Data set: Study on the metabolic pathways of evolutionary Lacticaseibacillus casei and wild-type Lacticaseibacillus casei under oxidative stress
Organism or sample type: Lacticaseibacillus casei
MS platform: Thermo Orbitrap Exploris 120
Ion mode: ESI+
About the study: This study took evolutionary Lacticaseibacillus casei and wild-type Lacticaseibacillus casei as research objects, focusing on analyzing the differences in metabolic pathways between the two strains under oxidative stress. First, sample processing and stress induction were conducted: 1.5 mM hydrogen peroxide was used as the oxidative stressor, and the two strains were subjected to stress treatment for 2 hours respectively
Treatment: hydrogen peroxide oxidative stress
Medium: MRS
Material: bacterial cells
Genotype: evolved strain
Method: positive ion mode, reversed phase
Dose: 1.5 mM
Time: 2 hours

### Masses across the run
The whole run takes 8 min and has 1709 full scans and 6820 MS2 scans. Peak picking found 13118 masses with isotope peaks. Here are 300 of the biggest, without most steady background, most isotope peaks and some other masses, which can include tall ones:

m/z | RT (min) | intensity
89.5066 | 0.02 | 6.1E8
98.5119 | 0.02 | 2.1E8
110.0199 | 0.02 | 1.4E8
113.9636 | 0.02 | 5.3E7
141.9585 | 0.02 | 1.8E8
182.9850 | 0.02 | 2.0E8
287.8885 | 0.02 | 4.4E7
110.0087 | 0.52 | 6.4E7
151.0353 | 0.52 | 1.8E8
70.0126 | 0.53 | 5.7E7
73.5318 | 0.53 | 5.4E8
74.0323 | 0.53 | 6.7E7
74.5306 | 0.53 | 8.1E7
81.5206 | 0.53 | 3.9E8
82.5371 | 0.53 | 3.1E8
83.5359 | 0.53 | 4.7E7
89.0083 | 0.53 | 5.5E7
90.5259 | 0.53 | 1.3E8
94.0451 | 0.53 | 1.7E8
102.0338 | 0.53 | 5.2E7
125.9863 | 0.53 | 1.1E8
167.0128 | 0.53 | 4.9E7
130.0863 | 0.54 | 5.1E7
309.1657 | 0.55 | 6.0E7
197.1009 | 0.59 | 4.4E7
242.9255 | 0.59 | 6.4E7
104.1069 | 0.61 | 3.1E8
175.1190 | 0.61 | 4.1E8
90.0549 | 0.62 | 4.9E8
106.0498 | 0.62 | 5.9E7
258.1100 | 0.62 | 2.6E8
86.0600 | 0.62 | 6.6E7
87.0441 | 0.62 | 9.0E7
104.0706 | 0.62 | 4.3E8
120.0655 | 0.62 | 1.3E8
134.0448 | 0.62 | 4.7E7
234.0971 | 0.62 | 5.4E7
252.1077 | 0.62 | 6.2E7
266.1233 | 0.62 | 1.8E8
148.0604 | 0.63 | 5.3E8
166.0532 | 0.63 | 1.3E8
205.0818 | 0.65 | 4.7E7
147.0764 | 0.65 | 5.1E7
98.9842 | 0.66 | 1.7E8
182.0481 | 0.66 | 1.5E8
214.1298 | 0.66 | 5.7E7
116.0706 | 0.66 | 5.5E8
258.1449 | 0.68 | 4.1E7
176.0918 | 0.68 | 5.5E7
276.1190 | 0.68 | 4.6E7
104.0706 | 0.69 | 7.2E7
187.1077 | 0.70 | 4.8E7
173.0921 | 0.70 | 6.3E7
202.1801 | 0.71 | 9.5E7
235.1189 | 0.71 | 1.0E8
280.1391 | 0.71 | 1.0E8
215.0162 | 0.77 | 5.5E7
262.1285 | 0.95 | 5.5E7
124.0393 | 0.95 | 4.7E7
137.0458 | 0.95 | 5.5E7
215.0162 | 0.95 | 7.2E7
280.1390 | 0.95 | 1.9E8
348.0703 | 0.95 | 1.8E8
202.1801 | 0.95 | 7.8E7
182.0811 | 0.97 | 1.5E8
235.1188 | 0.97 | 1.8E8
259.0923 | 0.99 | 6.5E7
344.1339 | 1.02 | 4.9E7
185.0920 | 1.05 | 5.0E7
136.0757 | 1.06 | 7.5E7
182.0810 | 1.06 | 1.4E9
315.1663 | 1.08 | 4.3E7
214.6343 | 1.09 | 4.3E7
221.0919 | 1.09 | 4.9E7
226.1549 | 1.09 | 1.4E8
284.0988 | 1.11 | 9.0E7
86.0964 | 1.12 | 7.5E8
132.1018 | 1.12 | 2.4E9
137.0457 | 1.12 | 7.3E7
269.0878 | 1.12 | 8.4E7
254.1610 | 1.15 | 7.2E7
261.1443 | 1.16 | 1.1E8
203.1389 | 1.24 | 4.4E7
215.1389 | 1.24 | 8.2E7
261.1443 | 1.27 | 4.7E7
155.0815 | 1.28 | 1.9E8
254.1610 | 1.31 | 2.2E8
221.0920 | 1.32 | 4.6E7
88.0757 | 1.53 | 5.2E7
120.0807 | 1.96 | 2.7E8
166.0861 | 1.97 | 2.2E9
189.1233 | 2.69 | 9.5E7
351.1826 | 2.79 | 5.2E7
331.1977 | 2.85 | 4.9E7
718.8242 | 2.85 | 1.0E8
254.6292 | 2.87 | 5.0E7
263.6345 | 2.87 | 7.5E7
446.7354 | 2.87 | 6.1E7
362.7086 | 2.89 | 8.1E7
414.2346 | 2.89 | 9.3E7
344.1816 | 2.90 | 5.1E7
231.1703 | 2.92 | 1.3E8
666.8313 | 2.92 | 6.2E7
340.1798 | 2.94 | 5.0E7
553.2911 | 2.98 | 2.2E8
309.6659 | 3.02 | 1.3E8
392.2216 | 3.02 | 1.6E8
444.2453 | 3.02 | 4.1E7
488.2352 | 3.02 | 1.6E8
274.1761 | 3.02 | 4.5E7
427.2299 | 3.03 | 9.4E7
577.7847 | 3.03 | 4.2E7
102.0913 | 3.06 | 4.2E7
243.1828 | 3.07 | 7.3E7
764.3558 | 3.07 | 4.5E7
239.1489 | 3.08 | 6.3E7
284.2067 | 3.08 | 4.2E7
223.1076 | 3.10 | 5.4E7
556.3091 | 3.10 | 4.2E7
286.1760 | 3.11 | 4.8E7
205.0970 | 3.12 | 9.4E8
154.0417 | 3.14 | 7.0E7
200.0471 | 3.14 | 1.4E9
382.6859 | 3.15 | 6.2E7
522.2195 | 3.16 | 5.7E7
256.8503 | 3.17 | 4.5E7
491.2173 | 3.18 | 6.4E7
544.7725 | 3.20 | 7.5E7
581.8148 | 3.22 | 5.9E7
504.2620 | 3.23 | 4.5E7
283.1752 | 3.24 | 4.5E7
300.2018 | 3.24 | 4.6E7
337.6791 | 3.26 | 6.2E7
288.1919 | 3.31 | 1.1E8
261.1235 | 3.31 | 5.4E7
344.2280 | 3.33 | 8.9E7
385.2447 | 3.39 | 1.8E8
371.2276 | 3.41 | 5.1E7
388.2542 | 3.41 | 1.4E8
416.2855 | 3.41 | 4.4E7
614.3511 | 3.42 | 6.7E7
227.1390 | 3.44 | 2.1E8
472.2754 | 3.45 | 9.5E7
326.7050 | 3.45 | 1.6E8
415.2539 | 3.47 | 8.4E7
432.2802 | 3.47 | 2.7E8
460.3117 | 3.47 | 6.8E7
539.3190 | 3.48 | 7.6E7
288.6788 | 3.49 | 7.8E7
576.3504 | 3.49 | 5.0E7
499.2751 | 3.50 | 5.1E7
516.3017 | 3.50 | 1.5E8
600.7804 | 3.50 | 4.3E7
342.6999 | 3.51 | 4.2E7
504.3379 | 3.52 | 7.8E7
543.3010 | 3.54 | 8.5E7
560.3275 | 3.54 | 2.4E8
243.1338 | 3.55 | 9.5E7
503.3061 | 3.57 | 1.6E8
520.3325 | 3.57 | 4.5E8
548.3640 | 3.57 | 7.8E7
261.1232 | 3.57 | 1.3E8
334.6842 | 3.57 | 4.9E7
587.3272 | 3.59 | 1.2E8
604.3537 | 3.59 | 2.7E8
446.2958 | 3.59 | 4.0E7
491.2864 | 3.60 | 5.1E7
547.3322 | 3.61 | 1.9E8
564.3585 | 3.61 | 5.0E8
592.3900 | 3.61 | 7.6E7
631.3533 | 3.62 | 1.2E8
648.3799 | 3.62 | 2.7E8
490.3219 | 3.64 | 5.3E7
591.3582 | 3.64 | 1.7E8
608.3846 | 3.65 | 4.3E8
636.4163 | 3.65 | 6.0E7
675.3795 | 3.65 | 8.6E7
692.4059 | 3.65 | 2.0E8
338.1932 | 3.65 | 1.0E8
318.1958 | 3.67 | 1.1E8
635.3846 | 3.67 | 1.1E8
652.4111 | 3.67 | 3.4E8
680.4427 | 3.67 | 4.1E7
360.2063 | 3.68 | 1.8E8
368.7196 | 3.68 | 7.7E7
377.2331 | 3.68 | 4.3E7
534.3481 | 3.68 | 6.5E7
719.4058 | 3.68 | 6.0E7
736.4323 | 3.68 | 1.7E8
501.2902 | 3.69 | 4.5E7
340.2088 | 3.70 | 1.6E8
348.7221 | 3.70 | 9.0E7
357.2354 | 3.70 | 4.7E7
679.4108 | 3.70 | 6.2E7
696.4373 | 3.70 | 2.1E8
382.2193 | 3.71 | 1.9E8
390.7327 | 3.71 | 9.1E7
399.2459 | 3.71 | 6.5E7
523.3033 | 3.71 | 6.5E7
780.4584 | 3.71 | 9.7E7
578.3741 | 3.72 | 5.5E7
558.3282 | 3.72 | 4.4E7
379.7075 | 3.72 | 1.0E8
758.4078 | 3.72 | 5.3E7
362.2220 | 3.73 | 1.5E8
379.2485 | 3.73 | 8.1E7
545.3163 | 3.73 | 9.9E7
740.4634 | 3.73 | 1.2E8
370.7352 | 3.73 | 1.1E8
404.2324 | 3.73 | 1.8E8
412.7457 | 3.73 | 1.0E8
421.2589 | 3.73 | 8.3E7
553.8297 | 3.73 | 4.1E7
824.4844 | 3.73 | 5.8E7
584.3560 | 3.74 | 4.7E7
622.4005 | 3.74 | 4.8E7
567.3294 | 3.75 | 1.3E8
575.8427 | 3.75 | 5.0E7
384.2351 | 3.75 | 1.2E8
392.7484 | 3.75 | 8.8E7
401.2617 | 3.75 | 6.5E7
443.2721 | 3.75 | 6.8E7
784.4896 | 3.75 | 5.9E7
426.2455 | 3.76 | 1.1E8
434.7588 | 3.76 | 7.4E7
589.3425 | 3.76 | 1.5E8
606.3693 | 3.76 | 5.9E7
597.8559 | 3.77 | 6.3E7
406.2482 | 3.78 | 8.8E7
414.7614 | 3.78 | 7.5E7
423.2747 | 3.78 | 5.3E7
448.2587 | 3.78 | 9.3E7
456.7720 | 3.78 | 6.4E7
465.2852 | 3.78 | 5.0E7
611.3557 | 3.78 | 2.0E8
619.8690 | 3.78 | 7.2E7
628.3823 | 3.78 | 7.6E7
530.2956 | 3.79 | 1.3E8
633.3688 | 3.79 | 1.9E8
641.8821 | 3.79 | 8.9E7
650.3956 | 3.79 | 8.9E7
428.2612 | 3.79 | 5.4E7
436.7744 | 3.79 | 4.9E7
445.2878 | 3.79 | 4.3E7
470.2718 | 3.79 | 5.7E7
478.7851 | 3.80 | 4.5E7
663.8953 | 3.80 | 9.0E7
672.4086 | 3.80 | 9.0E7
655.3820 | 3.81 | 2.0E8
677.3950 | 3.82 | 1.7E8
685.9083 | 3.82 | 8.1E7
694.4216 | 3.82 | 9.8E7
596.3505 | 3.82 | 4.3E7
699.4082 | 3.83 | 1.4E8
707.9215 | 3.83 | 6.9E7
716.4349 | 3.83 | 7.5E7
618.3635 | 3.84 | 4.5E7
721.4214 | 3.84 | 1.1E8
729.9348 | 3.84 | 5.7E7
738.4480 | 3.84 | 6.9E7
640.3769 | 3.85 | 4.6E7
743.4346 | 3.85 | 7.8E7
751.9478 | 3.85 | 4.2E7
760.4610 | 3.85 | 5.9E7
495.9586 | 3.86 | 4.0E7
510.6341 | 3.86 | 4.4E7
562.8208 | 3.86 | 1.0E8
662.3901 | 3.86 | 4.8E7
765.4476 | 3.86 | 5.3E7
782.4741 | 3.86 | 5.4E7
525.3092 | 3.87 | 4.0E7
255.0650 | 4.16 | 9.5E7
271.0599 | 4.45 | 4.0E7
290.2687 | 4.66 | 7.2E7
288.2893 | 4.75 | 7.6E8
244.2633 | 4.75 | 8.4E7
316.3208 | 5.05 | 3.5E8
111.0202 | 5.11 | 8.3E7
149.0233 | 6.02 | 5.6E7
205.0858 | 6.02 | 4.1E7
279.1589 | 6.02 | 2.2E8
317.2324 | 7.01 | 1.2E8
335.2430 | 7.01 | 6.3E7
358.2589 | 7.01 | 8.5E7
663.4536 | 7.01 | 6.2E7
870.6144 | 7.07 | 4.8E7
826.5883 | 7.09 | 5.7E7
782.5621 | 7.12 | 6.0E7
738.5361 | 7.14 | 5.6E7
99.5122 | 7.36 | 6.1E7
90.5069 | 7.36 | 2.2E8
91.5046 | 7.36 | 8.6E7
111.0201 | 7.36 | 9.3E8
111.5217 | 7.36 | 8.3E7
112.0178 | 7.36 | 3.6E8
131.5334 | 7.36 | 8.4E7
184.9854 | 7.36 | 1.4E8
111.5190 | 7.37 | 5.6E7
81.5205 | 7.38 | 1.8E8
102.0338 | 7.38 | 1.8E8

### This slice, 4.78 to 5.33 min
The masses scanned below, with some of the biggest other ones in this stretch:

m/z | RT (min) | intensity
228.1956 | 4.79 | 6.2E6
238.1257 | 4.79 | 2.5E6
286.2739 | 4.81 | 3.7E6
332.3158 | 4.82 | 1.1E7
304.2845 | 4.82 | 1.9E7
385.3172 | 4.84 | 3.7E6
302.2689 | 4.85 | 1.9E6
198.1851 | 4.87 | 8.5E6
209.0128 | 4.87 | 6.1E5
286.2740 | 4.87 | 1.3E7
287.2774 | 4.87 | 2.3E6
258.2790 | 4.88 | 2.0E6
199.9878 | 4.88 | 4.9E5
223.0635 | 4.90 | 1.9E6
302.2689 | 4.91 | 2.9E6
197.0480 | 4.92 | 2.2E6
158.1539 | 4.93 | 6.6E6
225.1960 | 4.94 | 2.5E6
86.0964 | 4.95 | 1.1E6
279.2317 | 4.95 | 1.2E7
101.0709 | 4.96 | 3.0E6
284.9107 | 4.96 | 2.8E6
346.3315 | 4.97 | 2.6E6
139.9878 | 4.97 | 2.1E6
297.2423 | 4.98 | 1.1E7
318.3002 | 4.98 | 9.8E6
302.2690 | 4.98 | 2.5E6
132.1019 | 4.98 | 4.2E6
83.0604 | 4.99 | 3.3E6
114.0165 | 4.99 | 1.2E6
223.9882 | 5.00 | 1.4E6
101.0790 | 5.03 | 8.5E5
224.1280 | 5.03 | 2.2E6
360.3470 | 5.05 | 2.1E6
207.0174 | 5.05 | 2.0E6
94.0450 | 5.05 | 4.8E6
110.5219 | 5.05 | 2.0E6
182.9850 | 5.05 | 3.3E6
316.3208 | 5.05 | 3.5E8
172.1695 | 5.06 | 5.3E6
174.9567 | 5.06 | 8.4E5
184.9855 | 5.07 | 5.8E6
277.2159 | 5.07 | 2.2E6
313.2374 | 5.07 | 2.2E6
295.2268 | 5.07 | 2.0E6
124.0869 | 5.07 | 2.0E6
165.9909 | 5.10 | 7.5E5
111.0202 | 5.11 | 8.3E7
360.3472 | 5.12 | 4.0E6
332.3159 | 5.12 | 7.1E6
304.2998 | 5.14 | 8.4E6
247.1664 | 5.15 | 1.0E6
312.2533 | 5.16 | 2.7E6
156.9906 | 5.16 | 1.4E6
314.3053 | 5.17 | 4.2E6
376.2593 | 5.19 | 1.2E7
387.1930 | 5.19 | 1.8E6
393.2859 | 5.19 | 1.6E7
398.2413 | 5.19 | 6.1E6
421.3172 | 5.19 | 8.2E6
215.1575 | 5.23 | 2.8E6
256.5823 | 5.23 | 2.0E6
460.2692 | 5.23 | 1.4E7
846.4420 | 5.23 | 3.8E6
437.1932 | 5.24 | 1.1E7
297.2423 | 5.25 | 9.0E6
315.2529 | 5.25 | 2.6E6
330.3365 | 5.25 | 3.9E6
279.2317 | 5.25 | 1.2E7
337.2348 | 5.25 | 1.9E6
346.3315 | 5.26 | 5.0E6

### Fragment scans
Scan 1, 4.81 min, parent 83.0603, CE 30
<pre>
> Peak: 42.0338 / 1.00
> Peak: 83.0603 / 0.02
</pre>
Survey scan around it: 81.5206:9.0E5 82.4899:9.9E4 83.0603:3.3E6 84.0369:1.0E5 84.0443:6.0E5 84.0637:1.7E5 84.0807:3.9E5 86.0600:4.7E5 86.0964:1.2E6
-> Ion formula C4H7N2+; adduct and structure open. May be an in-source fragment. (p = 0.99).
Annotated peaks: 42.0338 C2H4N+ loss of C2H3N; 83.0603 C4H7N2+ (precursor)

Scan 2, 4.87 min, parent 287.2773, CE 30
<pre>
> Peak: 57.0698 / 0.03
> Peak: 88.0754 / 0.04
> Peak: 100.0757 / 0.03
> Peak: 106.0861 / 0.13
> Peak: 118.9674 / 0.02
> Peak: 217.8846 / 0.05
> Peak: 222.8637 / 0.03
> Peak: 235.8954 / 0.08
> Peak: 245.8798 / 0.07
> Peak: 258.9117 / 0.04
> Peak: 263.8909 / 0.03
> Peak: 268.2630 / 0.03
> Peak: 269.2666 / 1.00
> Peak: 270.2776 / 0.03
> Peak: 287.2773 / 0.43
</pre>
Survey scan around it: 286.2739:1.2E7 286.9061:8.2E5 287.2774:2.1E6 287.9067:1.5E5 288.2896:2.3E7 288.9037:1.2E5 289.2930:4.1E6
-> Ion formula C17H36NO2+; adduct and structure open. What was isolated is the M+1 isotope of that ion.

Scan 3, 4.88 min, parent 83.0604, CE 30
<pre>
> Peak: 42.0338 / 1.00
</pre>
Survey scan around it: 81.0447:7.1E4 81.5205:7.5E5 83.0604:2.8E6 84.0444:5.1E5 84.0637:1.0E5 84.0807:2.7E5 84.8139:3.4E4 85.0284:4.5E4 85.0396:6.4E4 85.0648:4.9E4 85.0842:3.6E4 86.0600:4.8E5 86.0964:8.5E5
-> Ion formula C4H7N2+; adduct and structure open. (p = 0.99).
Annotated peaks: 42.0338 C2H4N+ loss of C2H3N

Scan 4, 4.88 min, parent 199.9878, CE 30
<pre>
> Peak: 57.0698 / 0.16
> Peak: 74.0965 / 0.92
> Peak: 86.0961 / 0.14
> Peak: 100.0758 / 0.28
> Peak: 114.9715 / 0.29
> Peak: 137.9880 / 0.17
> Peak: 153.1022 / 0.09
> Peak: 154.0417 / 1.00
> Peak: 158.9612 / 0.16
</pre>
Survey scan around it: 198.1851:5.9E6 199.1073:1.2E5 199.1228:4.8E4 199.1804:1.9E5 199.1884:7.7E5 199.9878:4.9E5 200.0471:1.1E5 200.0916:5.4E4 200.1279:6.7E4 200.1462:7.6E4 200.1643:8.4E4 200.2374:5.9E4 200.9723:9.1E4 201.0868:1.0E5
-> Unassigned. The spectrum may be mixed.

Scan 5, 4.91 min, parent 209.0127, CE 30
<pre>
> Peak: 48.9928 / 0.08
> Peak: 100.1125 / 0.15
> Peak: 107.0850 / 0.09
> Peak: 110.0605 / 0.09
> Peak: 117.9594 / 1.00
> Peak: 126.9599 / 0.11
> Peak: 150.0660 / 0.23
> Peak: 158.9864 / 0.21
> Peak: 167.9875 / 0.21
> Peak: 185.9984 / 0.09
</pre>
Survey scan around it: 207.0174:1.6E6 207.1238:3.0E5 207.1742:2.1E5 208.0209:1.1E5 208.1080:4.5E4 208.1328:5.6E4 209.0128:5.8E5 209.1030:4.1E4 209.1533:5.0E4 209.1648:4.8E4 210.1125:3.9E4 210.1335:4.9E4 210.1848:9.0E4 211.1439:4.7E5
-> No annotation.

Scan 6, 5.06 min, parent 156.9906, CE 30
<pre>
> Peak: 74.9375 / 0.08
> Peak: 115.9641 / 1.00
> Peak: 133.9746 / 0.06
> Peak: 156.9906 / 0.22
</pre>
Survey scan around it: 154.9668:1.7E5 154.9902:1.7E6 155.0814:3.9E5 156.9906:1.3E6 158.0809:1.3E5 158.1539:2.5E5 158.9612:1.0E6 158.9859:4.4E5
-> Likely inorganic or metal-containing ion. (p = 0.80)

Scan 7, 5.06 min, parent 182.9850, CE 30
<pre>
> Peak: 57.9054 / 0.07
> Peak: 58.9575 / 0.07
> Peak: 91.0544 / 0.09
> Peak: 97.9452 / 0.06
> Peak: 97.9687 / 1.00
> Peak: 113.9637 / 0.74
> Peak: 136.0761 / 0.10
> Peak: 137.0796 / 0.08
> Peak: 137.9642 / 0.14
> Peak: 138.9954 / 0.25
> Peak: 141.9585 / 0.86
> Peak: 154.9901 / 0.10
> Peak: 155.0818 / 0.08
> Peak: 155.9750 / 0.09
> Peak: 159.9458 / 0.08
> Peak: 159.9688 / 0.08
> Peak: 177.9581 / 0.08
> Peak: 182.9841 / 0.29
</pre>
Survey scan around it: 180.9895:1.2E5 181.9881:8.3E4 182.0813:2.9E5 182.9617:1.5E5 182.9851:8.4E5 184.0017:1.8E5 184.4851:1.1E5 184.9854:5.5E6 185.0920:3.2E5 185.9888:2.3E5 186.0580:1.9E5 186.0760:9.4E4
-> Likely inorganic or metal-containing ion. (p = 0.80)

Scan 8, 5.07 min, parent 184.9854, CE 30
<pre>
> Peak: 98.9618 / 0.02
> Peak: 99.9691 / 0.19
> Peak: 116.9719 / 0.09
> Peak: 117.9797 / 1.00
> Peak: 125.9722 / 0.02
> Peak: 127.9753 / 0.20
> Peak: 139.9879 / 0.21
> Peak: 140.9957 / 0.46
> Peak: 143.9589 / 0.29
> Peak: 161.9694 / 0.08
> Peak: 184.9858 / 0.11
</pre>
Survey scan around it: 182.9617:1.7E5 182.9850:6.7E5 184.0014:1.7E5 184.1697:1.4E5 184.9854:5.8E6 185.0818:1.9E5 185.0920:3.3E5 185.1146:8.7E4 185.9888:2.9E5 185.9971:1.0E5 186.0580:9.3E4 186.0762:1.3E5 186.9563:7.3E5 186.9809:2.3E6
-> Likely inorganic or metal-containing ion. (p = 0.80)

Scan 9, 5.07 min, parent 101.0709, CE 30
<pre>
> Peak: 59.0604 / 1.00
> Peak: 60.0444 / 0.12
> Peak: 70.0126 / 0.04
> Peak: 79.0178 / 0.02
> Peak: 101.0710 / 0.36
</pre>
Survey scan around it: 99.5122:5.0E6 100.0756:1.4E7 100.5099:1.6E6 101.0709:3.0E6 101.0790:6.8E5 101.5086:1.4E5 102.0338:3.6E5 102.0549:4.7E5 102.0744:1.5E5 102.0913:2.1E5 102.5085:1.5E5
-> Tentative formulas, best first: C4H9N2O+, score 0.86. Top candidate: [M+H]+ of C4H8N2O. If C4H9N2O+: assigned ions: 60.0444 C2H6NO+, 59.0604 C2H7N2+. Mass differences fit C2H2O to 59.0604.

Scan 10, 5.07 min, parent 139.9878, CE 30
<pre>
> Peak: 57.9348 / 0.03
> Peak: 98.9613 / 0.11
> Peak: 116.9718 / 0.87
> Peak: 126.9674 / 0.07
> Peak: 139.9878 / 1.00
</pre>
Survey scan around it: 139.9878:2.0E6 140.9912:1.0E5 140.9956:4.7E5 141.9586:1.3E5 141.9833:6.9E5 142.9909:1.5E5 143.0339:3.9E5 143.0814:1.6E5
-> Likely inorganic or metal-containing ion. (p = 0.80)

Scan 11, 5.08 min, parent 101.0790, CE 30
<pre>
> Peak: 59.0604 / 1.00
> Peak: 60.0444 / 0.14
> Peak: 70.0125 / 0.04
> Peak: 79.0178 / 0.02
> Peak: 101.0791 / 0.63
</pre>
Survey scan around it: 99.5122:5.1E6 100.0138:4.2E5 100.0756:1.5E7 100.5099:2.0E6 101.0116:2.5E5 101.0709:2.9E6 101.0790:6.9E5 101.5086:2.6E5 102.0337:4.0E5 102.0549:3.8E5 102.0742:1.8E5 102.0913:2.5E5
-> Unassigned. The spectrum may be mixed.

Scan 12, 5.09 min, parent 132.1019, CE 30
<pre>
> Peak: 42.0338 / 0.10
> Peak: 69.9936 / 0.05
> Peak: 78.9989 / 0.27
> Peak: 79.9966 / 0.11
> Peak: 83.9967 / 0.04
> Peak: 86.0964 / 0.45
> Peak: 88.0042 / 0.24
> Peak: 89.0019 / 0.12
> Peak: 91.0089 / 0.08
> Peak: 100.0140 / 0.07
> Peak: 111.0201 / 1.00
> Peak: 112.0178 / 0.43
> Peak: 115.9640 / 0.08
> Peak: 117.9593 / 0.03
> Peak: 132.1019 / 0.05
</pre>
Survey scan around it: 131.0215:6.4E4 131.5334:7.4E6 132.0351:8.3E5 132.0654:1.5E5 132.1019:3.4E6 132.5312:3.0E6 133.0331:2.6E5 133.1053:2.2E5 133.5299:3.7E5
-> Ion formula C6H14NO2+; adduct and structure open. Some main peaks are unassigned, so the spectrum may be mixed. The spectrum may be mixed.

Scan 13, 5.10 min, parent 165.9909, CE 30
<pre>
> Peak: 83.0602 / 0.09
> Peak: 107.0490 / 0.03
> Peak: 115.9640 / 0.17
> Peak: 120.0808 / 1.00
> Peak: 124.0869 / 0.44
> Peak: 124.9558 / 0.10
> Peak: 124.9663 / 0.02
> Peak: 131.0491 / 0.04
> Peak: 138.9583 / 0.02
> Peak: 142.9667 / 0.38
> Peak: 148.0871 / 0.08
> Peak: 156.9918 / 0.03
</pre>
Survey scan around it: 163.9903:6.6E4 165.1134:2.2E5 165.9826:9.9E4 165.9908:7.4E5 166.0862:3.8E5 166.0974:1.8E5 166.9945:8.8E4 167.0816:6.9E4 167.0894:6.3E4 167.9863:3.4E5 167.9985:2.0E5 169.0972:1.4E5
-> No confident match or formula.

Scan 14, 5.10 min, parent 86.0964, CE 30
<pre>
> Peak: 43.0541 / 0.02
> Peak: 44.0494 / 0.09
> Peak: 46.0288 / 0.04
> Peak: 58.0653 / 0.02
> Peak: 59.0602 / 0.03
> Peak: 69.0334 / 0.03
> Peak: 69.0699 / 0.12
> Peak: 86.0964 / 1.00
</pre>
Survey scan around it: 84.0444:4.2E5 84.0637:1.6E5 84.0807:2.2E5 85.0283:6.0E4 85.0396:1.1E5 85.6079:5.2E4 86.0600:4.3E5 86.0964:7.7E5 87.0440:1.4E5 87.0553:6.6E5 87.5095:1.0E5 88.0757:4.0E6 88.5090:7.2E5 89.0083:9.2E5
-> Ion C5H12N+, likely [M+H]+ of C5H11N; structure open. (p = 0.88).
Structure candidates for C5H11N [M+H]+, most likely first: 0.18 Piperidine, C1CCNCC1; 0.03 2-Methylpyrrolidine, CC1CCCN1; 0.79 not listed
Annotated peaks: 43.0541 C3H7+ loss of C2H5N; 44.0494 C2H6N+ loss of C3H6; 58.0653 C3H8N+ loss of C2H4; 69.0699 C5H9+ loss of NH3; 86.0964 C5H12N+ (precursor)

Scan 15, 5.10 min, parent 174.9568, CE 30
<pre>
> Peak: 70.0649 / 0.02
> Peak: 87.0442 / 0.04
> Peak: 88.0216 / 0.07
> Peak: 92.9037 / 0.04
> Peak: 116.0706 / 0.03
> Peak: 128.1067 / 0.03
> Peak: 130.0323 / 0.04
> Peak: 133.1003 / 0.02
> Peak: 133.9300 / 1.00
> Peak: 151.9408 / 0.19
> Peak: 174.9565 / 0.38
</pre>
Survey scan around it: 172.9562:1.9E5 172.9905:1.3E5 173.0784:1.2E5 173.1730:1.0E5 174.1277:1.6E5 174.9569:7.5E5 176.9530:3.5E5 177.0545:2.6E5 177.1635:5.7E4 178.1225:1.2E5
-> Likely inorganic or metal-containing ion. (p = 0.80)

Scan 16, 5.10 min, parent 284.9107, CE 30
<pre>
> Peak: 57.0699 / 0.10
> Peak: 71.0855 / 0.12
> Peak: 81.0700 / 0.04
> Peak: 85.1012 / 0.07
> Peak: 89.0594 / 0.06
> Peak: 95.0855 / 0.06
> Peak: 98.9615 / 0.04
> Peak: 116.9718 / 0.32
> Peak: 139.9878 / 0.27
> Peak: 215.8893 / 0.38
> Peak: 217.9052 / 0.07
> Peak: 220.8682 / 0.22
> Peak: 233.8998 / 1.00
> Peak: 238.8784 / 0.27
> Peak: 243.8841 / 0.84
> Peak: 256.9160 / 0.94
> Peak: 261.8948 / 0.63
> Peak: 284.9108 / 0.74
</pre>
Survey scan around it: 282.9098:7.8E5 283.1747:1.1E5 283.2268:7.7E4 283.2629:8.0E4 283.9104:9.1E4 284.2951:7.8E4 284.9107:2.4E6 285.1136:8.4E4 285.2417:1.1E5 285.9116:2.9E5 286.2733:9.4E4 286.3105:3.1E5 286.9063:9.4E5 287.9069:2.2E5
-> Likely inorganic or metal-containing ion. (p = 0.80)

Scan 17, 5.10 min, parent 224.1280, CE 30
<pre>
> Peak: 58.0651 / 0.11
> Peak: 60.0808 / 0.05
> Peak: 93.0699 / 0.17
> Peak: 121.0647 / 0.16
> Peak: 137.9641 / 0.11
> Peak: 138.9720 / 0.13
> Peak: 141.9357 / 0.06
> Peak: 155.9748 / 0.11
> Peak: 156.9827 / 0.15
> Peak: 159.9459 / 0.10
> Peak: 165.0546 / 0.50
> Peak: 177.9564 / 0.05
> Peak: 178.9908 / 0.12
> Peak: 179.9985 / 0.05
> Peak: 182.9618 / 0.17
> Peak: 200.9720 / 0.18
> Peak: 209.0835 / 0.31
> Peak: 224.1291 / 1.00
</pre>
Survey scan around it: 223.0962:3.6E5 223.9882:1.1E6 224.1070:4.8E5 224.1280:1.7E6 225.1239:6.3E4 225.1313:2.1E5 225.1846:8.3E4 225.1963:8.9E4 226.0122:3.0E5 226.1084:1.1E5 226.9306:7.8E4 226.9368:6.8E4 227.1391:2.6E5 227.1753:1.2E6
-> Ion formula C12H18NO3+; adduct and structure open.

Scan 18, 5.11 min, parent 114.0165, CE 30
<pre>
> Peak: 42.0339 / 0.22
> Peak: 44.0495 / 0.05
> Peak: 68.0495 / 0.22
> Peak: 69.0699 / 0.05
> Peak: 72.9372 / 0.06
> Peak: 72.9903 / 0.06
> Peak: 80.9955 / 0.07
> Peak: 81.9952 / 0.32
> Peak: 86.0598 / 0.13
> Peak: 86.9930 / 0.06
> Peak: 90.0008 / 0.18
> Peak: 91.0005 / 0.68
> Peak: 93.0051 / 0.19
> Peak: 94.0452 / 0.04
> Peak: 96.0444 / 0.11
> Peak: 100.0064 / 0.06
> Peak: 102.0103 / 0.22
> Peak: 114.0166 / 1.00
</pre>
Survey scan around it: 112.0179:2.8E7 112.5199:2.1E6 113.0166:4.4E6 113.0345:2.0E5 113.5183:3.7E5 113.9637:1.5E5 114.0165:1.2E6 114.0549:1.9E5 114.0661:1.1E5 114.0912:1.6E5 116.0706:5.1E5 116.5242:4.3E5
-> Low-mass fragments fit 42.0339 C2H4N+.

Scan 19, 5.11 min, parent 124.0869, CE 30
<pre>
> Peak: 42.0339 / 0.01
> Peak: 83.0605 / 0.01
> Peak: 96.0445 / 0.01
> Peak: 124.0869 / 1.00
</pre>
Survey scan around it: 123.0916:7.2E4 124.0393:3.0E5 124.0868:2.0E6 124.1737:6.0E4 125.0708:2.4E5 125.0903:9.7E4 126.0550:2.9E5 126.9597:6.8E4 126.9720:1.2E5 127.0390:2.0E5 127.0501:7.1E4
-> Ion formula C6H10N3+; adduct and structure open. (p = 0.94).
Annotated peaks: 42.0339 C2H4N+ loss of C4H6N2; 83.0605 C4H7N2+ loss of C2H3N; 124.0869 C6H10N3+ (precursor)

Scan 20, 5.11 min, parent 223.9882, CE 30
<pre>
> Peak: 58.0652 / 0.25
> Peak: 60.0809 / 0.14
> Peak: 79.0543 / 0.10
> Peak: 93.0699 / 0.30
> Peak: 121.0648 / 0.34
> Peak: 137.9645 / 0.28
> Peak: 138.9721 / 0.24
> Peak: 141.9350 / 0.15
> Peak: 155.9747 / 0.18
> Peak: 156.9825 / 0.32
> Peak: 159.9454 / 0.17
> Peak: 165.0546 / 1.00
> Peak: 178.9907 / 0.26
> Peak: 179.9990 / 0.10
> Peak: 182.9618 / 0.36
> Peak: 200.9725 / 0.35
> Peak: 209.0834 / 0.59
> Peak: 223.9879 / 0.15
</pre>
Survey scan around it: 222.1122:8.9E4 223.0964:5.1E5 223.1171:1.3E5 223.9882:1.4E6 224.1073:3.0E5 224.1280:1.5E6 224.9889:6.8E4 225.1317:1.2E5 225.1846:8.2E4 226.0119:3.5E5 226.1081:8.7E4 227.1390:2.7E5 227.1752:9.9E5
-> Likely metal adduct ion. (p = 0.61) The spectrum may be mixed.

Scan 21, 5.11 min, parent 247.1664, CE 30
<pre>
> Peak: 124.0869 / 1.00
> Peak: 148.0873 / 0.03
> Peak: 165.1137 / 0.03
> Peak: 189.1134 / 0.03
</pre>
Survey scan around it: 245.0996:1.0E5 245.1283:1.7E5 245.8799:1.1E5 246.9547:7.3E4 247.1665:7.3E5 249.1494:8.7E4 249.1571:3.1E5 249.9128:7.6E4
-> Best ion formula, uncertain: C12H19N6+. (p = 0.74).
Annotated peaks: 124.0869 C6H10N3+

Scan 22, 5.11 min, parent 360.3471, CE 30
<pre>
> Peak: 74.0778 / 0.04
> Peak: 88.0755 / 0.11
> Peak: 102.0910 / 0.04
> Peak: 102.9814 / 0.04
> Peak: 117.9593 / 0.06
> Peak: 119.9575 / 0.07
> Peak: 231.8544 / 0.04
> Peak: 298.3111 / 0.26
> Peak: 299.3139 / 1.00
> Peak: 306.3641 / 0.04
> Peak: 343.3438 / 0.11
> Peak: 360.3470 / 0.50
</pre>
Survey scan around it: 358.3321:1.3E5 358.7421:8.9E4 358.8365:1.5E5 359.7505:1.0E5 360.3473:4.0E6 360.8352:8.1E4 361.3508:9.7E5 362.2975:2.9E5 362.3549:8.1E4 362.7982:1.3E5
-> Ion formula C21H46NO3+; adduct and structure open. This scan alone may not settle the call. Some main peaks are unassigned, so the spectrum may be mixed.

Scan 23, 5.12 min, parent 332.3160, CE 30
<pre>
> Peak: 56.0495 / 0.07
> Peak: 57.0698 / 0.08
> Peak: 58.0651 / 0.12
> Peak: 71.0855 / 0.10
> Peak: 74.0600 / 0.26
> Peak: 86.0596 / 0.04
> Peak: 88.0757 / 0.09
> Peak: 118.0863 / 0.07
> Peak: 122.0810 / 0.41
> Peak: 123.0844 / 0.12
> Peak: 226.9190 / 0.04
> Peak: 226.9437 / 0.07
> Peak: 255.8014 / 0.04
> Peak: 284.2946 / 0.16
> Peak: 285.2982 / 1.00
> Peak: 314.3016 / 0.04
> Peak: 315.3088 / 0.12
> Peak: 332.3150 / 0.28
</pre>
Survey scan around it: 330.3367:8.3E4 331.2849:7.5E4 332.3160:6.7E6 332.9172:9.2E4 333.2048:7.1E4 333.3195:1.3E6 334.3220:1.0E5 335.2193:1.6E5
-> Ion formula C19H42NO3+; adduct and structure open. This scan alone may not settle the call. Some main peaks are unassigned, so the spectrum may be mixed.

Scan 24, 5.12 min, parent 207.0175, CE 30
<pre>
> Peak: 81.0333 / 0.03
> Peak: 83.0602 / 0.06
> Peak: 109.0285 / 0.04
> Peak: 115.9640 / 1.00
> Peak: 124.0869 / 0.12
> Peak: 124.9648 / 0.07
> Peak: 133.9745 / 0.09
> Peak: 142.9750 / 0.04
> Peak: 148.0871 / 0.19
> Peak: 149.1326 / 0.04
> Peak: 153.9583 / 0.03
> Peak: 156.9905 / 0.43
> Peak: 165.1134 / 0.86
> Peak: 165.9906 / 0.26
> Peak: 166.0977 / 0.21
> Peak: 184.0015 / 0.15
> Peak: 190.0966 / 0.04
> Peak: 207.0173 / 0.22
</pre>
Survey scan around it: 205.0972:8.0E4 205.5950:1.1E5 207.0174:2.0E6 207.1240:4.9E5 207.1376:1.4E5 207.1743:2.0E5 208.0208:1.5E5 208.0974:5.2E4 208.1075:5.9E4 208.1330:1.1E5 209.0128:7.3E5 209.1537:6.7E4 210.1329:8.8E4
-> Low-mass fragments fit 83.0602 C4H7N2+.

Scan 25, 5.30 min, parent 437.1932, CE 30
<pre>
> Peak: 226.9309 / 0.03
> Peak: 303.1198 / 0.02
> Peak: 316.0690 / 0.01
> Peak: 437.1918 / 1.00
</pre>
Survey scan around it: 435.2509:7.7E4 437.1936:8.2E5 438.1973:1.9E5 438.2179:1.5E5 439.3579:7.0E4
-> Best ion formula, uncertain: C24H30NaO6+. This scan alone may not settle the call.

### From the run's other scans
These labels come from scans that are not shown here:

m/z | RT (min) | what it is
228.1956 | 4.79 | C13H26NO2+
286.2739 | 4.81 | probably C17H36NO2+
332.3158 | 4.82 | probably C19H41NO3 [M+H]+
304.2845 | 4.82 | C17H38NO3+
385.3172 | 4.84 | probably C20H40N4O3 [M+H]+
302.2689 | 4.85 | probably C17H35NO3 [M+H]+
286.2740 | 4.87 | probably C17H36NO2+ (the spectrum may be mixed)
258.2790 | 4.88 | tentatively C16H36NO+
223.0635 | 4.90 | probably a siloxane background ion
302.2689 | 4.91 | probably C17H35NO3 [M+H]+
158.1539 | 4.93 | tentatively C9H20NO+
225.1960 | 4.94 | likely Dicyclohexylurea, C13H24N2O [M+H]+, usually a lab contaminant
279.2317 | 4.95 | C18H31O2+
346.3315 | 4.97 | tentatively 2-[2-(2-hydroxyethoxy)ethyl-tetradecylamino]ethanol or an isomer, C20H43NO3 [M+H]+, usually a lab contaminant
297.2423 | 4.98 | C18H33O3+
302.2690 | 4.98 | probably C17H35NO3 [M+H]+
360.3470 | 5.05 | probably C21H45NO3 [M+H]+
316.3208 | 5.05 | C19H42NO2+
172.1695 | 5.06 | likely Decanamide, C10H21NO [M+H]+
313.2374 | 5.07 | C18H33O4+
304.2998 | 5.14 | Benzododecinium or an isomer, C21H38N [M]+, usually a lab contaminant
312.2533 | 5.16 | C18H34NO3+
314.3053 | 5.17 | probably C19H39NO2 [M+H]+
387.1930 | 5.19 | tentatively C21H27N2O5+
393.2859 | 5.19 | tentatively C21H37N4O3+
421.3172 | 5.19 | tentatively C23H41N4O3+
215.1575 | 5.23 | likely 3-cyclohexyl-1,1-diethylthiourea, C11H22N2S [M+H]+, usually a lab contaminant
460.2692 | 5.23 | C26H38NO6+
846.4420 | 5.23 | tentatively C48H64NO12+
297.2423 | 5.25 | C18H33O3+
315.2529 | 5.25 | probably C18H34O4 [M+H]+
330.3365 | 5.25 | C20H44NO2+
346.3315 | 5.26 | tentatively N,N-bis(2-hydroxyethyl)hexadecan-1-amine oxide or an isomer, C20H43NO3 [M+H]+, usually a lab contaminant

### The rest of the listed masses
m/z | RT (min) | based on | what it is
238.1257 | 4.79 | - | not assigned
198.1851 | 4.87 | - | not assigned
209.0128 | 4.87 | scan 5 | not assigned
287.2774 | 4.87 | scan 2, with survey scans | probably an isotope peak of 286.2740
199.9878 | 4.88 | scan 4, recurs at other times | not assigned (perhaps background, or a peak's tail)
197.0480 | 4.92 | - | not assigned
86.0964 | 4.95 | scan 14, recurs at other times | probably C5H11N [M+H]+ (perhaps background, or a peak's tail)
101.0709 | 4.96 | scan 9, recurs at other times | not assigned (perhaps background, or a peak's tail)
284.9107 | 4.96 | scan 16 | probably an inorganic or metal-containing ion
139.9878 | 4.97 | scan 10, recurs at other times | probably an inorganic or metal-containing ion (perhaps background, or a peak's tail)
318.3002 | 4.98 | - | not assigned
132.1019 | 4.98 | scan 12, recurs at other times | probably C6H14NO2+ (the spectrum may be mixed) (perhaps background, or a peak's tail)
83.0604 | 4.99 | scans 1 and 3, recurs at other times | C4H7N2+ (perhaps background, or a peak's tail)
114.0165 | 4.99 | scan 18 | not assigned
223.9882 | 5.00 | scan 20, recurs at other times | probably a metal adduct ion (perhaps background, or a peak's tail)
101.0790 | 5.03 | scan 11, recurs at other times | not assigned (perhaps background, or a peak's tail)
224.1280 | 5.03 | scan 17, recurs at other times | probably C12H18NO3+ (perhaps background, or a peak's tail)
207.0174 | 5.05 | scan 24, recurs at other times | not assigned (perhaps background, or a peak's tail)
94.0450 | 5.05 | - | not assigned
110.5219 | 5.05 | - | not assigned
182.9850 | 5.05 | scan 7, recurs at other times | probably an inorganic or metal-containing ion (perhaps background, or a peak's tail)
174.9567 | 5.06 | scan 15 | probably an inorganic or metal-containing ion
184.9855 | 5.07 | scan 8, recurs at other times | probably an inorganic or metal-containing ion (perhaps background, or a peak's tail)
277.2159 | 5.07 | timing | probably [M+H-2H2O]+ of the molecule that gives 313.2374 (C18H32O4)
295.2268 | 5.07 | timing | probably [M+H-H2O]+ of the molecule that gives 313.2374 (C18H32O4)
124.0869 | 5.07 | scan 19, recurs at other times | C6H10N3+ (perhaps background, or a peak's tail)
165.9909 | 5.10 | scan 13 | not assigned
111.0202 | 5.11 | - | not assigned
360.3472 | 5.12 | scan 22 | probably C21H46NO3+ (the spectrum may be mixed)
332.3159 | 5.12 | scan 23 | probably C19H42NO3+ (the spectrum may be mixed)
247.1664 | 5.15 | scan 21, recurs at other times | tentatively C12H19N6+ (perhaps background, or a peak's tail)
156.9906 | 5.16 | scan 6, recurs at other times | probably an inorganic or metal-containing ion (perhaps background, or a peak's tail)
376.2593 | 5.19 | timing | probably [M+H]+ of the molecule that gives 393.2859 (tentatively C21H33N3O3)
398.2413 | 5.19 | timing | probably [M+Na]+ of the molecule that gives 393.2859 (tentatively C21H33N3O3)
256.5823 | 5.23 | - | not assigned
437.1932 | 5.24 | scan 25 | tentatively C24H30NaO6+
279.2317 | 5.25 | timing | probably [M+H-2H2O]+ of the molecule that gives 315.2529 (C18H34O4)
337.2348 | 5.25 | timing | probably [M+Na]+ of the molecule that gives 315.2529 (C18H34O4)

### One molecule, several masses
- At 5.07 min, 3 masses probably come from one molecule, C18H32O4: 313.2374 [M+H]+, 295.2268 [M+H-H2O]+ and 277.2159 [M+H-2H2O]+.
- At 5.19 min, 3 masses probably come from one molecule, C21H33N3O3: 393.2859 [M+NH4]+, 376.2593 [M+H]+ and 398.2413 [M+Na]+.
- At 5.25 min, 3 masses probably come from one molecule, C18H34O4: 315.2529 [M+H]+, 337.2348 [M+Na]+ and 279.2317 [M+H-2H2O]+.